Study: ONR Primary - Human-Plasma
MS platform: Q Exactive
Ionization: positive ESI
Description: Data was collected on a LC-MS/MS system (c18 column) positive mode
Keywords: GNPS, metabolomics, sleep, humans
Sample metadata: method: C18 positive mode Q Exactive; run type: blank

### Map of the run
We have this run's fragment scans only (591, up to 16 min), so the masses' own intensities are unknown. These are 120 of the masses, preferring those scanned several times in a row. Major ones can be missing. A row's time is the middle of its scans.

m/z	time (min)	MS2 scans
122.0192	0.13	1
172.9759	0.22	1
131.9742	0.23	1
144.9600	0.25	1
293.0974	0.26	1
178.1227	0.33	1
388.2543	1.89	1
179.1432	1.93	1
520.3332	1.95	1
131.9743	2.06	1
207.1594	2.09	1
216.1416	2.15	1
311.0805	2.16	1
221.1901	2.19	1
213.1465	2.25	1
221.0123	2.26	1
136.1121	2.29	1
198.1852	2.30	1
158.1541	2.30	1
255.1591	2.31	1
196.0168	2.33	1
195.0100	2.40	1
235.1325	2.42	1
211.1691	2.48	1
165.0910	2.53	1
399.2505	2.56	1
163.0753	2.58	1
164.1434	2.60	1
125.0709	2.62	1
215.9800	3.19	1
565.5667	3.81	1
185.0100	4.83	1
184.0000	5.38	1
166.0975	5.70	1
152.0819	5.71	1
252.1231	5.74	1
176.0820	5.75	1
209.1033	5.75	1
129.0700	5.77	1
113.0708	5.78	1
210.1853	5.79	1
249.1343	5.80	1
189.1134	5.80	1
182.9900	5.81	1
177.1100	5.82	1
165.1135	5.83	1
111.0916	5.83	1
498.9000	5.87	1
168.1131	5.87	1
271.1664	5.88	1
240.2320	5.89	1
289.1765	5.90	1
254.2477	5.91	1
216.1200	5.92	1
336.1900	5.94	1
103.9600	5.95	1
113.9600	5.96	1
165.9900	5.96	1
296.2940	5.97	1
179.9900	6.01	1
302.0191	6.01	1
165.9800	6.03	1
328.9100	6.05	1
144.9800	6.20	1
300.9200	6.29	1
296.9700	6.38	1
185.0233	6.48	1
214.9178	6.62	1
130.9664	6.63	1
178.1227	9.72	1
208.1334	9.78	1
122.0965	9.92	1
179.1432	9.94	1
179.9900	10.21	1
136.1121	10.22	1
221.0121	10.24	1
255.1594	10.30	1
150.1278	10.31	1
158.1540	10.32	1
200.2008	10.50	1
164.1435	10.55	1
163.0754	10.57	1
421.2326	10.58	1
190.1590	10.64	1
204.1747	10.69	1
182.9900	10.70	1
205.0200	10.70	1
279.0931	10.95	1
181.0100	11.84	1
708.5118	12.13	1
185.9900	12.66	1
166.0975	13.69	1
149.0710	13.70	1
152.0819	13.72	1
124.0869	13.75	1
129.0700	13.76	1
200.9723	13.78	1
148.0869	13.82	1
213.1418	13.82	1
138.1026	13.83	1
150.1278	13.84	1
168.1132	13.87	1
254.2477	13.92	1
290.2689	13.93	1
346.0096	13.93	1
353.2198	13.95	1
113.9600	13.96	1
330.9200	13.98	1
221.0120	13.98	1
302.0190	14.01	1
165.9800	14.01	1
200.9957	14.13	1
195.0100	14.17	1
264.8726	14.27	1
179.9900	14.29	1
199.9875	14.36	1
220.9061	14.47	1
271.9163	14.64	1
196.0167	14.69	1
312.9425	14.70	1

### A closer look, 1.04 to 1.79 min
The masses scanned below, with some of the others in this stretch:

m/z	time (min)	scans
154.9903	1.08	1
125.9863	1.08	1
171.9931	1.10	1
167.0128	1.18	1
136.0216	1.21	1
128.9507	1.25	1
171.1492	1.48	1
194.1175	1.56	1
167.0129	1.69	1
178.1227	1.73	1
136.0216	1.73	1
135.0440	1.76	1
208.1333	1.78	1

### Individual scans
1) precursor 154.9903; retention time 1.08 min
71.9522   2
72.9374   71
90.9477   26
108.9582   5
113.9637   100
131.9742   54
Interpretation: Reads as inorganic or metal-containing ion.

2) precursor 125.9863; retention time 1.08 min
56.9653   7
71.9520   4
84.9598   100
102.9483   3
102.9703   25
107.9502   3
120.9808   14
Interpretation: Likely calcium adduct ion: CaC3H4NO2+.

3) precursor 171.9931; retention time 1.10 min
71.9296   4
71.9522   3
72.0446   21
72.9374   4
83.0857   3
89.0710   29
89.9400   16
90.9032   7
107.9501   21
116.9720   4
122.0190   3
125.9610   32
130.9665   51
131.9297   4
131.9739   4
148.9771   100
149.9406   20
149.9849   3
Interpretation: Reads as inorganic or metal-containing ion.

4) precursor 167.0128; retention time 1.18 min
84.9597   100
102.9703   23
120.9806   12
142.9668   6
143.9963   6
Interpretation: Reads as inorganic or metal-containing ion.

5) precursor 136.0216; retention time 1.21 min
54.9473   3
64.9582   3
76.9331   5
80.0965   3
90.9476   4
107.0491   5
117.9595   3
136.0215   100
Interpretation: Reads as inorganic or metal-containing ion.

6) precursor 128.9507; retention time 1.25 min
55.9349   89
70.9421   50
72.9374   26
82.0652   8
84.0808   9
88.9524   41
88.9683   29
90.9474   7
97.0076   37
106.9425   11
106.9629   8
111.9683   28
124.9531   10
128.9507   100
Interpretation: Likely iron adduct ion: FeC2H3NO2+.

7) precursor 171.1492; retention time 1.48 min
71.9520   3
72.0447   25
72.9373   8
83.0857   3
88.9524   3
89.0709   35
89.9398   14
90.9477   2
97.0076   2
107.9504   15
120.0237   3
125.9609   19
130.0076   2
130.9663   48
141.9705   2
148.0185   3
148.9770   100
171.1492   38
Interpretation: Tentative composition C9H19N2O+. Much of the strong signal is not assigned to this ion.

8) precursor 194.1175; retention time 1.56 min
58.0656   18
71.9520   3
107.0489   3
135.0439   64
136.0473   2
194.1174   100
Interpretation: [M]+ of C11H16NO2; a weak lead is (4-carboxyphenyl)methyl-trimethylazanium, C[N+](C)(C)Cc1ccc(C(=O)O)cc1 or something close to it.
Peaks:
  m/z 58.0656 C3H8N+
  m/z 107.0489 C7H7O+
  m/z 135.0439 C8H7O2+
  m/z 194.1174 precursor
Candidates for C11H16NO2 [M]+, with the chance of each:
  0.35 (4-carboxyphenyl)methyl-trimethylazanium, C[N+](C)(C)Cc1ccc(C(=O)O)cc1
  0.06 (3-carboxyphenyl)methyl-trimethylazanium, C[N+](C)(C)Cc1cccc(C(=O)O)c1
  0.59 none of these

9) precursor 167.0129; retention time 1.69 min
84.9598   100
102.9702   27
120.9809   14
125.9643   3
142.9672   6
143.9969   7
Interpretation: Reads as inorganic or metal-containing ion.

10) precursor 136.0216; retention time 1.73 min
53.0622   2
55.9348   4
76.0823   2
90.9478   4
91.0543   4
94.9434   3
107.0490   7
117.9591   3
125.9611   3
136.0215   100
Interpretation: Reads as inorganic or metal-containing ion.

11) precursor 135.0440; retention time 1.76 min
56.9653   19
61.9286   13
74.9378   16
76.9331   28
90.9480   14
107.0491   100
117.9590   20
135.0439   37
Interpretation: Composition C8H7O2+; not identified further.

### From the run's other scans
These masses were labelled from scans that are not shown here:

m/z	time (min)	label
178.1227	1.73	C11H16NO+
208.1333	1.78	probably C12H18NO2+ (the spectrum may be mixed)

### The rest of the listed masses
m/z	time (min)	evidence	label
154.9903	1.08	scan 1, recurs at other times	probably an inorganic or metal-containing ion (perhaps background, or a peak's tail)
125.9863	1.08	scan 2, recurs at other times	probably a calcium adduct ion (perhaps background, or a peak's tail)
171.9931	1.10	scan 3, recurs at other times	probably an inorganic or metal-containing ion (perhaps background, or a peak's tail)
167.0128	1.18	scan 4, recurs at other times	probably an inorganic or metal-containing ion (perhaps background, or a peak's tail)
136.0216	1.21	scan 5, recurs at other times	probably an inorganic or metal-containing ion (perhaps background, or a peak's tail)
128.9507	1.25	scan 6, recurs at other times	probably an iron adduct ion (perhaps background, or a peak's tail)
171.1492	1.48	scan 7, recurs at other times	tentatively C9H19N2O+ (the spectrum may be mixed) (perhaps background, or a peak's tail)
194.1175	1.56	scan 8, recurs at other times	tentatively (4-carboxyphenyl)methyl-trimethylazanium or an isomer, C11H16NO2 [M]+, usually a lab contaminant (perhaps background, or a peak's tail)
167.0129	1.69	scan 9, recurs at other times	probably an inorganic or metal-containing ion (perhaps background, or a peak's tail)
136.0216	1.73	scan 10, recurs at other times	probably an inorganic or metal-containing ion (perhaps background, or a peak's tail)
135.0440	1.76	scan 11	probably C8H7O2+